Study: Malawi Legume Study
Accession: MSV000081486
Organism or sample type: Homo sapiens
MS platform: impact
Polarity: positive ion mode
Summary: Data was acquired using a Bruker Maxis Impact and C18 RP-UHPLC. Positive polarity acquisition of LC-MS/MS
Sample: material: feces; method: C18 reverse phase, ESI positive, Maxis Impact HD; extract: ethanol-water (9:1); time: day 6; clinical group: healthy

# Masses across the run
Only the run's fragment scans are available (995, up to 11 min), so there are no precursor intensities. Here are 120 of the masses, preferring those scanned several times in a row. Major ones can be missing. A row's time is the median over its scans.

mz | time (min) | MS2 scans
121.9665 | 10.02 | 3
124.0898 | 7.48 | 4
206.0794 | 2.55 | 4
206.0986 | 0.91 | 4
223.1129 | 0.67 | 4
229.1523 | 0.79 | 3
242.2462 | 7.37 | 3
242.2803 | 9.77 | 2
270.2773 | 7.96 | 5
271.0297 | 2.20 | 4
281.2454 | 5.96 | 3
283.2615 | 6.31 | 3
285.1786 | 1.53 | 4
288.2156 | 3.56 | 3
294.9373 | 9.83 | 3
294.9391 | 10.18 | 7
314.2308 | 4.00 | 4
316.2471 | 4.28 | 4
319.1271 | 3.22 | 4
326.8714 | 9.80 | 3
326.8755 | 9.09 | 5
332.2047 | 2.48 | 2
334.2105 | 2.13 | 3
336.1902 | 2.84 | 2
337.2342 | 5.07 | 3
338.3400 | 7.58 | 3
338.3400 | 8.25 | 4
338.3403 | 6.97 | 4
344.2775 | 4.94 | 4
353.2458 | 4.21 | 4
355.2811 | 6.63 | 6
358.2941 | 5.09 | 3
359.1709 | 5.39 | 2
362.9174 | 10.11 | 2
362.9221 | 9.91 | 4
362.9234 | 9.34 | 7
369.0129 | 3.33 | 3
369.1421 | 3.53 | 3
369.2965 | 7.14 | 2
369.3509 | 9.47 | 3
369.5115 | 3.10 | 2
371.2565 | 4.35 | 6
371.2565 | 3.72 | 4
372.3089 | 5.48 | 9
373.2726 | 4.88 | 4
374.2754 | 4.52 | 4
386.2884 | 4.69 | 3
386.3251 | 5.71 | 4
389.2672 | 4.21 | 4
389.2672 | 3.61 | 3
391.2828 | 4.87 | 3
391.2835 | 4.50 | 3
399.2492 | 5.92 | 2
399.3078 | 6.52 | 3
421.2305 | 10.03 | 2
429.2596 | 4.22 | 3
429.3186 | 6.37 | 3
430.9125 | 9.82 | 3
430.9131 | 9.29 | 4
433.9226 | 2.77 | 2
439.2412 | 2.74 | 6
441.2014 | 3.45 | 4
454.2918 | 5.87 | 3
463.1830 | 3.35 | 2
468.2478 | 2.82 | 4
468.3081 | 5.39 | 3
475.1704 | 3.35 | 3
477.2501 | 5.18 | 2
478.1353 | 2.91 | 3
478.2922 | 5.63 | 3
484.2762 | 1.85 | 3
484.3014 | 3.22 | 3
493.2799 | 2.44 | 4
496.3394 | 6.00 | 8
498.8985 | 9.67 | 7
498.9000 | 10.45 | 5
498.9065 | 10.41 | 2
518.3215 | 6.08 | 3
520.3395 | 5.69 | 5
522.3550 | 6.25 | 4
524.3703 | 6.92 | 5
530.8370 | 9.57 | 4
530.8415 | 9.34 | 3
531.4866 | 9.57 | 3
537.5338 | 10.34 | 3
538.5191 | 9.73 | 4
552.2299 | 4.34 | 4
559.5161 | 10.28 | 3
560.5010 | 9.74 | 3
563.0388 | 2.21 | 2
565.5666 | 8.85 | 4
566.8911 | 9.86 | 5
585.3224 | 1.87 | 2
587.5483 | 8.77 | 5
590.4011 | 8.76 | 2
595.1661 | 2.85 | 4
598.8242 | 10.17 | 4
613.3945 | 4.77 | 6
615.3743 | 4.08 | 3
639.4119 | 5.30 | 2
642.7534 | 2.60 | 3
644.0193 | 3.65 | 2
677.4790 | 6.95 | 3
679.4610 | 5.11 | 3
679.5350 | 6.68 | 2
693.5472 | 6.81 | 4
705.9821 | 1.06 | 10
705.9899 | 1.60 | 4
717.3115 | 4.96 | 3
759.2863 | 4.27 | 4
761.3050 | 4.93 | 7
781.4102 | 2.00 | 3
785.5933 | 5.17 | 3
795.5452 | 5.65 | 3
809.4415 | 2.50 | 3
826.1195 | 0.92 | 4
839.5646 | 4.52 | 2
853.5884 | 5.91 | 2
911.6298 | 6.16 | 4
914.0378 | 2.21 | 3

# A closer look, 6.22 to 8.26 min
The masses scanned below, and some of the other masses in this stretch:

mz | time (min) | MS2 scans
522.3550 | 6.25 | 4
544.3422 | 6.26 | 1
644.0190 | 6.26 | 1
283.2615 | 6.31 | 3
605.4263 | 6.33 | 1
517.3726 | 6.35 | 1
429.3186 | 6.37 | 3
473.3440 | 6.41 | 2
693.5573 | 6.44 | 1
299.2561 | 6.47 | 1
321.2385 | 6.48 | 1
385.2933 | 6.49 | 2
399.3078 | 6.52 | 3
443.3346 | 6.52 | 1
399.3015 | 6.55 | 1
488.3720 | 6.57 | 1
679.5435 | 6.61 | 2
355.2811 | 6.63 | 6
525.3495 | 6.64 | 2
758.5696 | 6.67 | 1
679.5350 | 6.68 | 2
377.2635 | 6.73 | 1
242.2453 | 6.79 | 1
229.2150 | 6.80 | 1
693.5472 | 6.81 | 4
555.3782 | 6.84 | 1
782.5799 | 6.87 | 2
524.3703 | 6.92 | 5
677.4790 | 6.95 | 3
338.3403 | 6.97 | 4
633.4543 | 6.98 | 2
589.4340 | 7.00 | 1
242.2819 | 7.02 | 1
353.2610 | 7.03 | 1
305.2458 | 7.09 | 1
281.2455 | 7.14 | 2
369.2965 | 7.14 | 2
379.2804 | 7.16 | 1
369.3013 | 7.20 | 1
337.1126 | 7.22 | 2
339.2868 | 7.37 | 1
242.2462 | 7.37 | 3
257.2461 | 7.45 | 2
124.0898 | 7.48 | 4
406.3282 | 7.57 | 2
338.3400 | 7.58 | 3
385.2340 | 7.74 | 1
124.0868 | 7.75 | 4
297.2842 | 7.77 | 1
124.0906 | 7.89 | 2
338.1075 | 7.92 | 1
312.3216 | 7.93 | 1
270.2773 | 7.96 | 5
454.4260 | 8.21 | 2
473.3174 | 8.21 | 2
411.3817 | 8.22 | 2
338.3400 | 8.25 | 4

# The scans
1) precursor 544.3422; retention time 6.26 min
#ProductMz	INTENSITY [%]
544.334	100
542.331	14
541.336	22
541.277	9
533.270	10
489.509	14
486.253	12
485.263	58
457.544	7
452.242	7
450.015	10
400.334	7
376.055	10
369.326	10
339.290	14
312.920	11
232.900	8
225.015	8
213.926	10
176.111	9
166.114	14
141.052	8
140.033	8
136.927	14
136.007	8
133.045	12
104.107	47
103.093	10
The ion is C26H52NNaO7P+. This scan alone may not settle the call.

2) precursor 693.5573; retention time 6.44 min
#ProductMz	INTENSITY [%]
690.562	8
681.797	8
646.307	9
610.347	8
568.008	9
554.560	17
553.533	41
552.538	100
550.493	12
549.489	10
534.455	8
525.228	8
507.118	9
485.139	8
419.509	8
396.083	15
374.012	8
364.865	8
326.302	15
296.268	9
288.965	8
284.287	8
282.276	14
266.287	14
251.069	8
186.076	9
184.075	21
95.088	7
The ion is C37H78N2O7P+. Confidence 0.96. Class: Organic phosphoric acids and derivatives. This scan alone may not settle the call.

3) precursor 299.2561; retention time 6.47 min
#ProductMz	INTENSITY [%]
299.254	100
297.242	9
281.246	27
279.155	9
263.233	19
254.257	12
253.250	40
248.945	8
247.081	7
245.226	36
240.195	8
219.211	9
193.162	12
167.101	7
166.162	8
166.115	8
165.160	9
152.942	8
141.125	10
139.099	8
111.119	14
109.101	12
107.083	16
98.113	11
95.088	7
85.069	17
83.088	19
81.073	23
Neutral losses: H2O to 281.246, CH2O2 to 253.250. Fragments with one fitting formula: 109.101 C8H13+.

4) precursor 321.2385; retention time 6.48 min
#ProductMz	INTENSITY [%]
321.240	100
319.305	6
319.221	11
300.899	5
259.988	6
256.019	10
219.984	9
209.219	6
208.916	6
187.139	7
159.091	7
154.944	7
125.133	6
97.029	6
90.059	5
Tentative composition C18H34NaO3+. This scan alone may not settle the call.

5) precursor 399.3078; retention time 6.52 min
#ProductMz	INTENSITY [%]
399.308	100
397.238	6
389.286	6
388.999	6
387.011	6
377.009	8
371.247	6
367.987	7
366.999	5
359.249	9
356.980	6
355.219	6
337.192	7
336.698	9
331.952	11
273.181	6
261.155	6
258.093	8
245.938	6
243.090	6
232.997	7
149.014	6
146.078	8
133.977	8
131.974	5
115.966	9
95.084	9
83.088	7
Tentative composition C21H44NaO5+. Another ion of the same compound would help confirm this.

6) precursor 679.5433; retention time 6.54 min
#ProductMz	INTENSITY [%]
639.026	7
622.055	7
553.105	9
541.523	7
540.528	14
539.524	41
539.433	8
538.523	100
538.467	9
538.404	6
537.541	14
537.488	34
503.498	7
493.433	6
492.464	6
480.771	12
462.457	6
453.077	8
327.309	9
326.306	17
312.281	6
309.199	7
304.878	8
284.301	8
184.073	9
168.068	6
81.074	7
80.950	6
Tentative composition C36H76N2O7P+. This scan alone may not settle the call. Confidence 0.75.

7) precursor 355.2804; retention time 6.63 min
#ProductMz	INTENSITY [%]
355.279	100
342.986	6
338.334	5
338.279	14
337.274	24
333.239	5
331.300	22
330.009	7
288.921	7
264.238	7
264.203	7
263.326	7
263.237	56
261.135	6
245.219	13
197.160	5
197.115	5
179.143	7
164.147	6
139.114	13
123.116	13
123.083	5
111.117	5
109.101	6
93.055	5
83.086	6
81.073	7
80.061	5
Tentative composition C19H40NaO4+. Another ion of the same compound would help confirm this. Confidence 0.53.

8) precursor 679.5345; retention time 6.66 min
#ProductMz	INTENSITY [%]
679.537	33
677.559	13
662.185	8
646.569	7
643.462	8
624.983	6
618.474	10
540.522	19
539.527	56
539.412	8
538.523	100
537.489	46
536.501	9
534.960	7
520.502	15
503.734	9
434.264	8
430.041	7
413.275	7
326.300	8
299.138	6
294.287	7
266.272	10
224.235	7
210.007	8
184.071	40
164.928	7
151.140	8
Tentative composition C36H76N2O7P+. This scan alone may not settle the call. Confidence 0.79.

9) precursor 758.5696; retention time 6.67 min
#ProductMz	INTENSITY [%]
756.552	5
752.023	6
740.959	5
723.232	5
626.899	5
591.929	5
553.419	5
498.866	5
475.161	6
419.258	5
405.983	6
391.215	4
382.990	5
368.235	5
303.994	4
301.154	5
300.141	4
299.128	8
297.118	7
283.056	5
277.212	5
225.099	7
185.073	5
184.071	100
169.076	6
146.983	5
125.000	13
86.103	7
The ion is C42H81NO8P+.

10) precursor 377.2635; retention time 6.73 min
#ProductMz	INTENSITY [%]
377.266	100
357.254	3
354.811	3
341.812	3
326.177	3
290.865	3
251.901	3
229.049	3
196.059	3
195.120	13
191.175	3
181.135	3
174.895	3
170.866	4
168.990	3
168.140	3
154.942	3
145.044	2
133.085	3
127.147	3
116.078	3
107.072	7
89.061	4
Tentative composition C21H38NaO4+. This scan alone may not settle the call.

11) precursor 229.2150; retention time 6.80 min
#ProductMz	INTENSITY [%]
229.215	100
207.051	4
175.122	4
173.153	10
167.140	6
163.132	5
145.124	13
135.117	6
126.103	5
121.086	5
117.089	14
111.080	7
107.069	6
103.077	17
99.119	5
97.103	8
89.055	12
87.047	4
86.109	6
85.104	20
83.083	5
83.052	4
The ion is C14H29O2+. This scan alone may not settle the call.

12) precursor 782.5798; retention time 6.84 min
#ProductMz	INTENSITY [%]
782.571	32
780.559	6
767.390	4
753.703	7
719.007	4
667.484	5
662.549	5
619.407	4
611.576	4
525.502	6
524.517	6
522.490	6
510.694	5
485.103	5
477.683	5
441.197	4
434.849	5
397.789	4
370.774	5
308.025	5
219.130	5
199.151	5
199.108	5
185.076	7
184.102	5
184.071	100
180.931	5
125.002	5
Tentative composition C41H82N3NaO7P+. Another ion of the same compound would help confirm this. Confidence 0.54.

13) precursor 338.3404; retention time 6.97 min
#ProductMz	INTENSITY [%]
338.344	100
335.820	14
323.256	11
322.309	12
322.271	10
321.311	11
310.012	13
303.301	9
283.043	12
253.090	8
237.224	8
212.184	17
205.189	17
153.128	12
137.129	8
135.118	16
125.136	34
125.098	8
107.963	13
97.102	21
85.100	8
Tentative composition C22H44NO+. This scan alone may not settle the call.

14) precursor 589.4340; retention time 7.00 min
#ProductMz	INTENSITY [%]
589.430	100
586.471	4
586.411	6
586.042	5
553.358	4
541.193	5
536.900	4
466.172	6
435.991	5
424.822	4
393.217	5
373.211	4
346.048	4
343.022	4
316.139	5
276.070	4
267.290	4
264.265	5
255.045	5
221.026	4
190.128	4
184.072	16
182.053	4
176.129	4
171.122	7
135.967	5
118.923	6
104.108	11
Tentative composition C31H62N2O6P+.

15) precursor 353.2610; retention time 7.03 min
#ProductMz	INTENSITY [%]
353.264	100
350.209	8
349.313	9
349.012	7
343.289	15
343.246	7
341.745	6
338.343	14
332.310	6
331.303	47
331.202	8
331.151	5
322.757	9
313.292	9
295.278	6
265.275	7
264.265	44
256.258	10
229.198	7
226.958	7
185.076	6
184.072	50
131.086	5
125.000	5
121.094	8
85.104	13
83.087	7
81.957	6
Fragments with one fitting formula: 131.086 C10H11+, 83.087 C6H11+.

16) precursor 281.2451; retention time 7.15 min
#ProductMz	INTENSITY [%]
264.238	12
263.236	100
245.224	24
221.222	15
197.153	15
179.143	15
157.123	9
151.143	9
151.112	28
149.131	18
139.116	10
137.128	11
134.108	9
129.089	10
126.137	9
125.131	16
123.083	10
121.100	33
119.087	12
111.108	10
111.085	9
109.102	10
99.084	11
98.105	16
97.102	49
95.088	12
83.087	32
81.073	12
Neutral losses: 2 H2O to 245.224.

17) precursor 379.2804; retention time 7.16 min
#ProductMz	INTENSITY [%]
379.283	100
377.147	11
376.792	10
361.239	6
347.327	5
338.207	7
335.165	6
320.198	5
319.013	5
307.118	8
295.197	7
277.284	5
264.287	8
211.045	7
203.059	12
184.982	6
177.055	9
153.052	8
The ion is C21H40NaO4+. Another ion of the same compound would help confirm this.

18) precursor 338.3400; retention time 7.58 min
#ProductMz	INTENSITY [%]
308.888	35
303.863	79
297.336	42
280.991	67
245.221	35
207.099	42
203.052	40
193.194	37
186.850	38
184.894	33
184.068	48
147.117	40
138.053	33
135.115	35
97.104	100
Tentative composition C22H44NO+. This scan alone may not settle the call.

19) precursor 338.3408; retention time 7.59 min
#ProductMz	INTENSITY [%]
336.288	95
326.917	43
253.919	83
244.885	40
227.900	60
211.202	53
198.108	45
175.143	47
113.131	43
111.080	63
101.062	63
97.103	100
The ion is C22H44NO+. This scan alone may not settle the call.

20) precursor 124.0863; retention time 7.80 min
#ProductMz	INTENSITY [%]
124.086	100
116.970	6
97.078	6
Tentative composition C6H10N3+. This scan alone may not settle the call.

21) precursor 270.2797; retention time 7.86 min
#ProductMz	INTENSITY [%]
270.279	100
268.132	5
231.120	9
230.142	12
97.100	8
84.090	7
Tentative composition C17H36NO+.

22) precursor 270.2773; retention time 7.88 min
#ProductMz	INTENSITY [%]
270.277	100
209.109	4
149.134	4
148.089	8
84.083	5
Tentative composition C17H36NO+. This scan alone may not settle the call.

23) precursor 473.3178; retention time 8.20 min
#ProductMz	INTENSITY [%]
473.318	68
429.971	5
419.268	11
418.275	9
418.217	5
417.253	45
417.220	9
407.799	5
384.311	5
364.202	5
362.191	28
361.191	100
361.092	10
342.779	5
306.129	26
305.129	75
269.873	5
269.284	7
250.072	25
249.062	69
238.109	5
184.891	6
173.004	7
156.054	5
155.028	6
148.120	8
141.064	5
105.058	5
C29H46O3P+; most likely C29H45O3P as [M+H]+. No structure assigned. Confidence 0.74. Class: Benzene and substituted derivatives. This scan alone may not settle the call.
Chance of each structure for C29H45O3P [M+H]+:
- bis(2,4-ditert-butylphenyl) methyl phosphite, COP(Oc1ccc(C(C)(C)C)cc1C(C)(C)C)Oc1ccc(C(C)(C)C)cc1C(C)(C)C, p=17%
- CC(C)(C)c1ccc(OP(C)(=O)Oc2ccc(C(C)(C)C)cc2C(C)(C)C)c(C(C)(C)C)c1, p=15%
- something else, p=68%

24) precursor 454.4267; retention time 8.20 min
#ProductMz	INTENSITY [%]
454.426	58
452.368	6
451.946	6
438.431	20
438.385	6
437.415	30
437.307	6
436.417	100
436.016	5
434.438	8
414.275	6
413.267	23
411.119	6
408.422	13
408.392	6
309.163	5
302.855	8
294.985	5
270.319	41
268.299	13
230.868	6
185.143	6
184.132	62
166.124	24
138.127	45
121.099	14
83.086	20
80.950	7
Tentatively 10-(octadecylamino)-10-oxodecanoic acid, CCCCCCCCCCCCCCCCCCNC(=O)CCCCCCCCC(=O)O or a related isomer (C28H55NO3, [M+H]+). Confidence 0.62. Class: Fatty Acyls.

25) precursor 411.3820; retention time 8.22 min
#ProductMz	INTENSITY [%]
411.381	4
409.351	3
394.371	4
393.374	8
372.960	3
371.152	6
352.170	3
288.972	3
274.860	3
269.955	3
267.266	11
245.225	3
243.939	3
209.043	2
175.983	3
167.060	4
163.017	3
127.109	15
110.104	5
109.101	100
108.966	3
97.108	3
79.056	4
The ion is C26H51O3+. This scan alone may not settle the call. Confidence 0.92.
Chance of each structure for C26H50O3 [M+H]+:
- 4-(oxolan-2-yl)butan-2-yl octadecanoate, CCCCCCCCCCCCCCCCCC(=O)OC(C)CCC1CCCO1, p=10%
- something else, p=90%

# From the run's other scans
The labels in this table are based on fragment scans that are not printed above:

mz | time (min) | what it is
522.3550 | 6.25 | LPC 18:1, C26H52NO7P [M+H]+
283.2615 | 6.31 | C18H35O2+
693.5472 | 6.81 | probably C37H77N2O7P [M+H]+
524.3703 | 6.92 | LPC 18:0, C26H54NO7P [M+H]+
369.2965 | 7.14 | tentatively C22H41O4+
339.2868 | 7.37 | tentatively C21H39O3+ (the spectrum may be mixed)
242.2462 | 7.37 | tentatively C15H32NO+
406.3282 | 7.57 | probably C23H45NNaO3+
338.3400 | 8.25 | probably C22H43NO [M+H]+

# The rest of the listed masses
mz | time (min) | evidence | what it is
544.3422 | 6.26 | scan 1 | probably C26H52NNaO7P+
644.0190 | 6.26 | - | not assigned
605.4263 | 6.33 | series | likely an ethoxylated polymer, in a series 44.026 Da apart in neutral mass
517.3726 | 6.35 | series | likely an ethoxylated polymer, in a series 44.026 Da apart in neutral mass
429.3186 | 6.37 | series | likely an ethoxylated polymer, in a series 44.026 Da apart in neutral mass
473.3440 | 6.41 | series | likely an ethoxylated polymer, in a series 44.026 Da apart in neutral mass
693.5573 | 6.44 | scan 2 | probably C37H78N2O7P+
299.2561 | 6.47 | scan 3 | not assigned
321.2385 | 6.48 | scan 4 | tentatively C18H34NaO3+
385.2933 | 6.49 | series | likely an ethoxylated polymer, in a series 44.026 Da apart in neutral mass
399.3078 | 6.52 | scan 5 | tentatively C21H44NaO5+
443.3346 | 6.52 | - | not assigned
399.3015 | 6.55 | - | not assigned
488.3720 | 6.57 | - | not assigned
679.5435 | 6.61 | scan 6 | tentatively C36H76N2O7P+
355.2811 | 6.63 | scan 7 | tentatively C19H40NaO4+
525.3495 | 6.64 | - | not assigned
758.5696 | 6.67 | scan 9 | probably C42H81NO8P+
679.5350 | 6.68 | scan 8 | tentatively C36H76N2O7P+
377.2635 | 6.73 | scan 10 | tentatively C21H38NaO4+
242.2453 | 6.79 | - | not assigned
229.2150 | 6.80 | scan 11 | probably C14H29O2+
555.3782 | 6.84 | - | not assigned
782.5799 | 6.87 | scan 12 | tentatively C41H82N3NaO7P+
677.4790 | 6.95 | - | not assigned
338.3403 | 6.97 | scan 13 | tentatively C22H44NO+
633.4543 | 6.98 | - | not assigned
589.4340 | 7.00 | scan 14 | tentatively C31H62N2O6P+
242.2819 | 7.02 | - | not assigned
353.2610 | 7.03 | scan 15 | not assigned
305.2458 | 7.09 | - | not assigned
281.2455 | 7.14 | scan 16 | not assigned
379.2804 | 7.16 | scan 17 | probably C21H40NaO4+
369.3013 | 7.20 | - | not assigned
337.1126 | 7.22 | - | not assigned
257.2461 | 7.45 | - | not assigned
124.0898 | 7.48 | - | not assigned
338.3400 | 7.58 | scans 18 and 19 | tentatively C22H44NO+
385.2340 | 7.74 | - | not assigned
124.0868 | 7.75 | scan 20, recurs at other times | tentatively C6H10N3+ (perhaps background, or a peak's tail)
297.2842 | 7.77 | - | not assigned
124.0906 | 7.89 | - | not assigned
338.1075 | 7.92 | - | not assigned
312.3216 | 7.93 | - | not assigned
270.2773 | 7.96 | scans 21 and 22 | tentatively C17H36NO+
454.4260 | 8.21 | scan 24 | tentatively 10-(octadecylamino)-10-oxodecanoic acid or an isomer, C28H55NO3 [M+H]+, usually a lab contaminant
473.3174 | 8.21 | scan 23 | probably C29H45O3P [M+H]+
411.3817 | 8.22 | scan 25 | probably C26H51O3+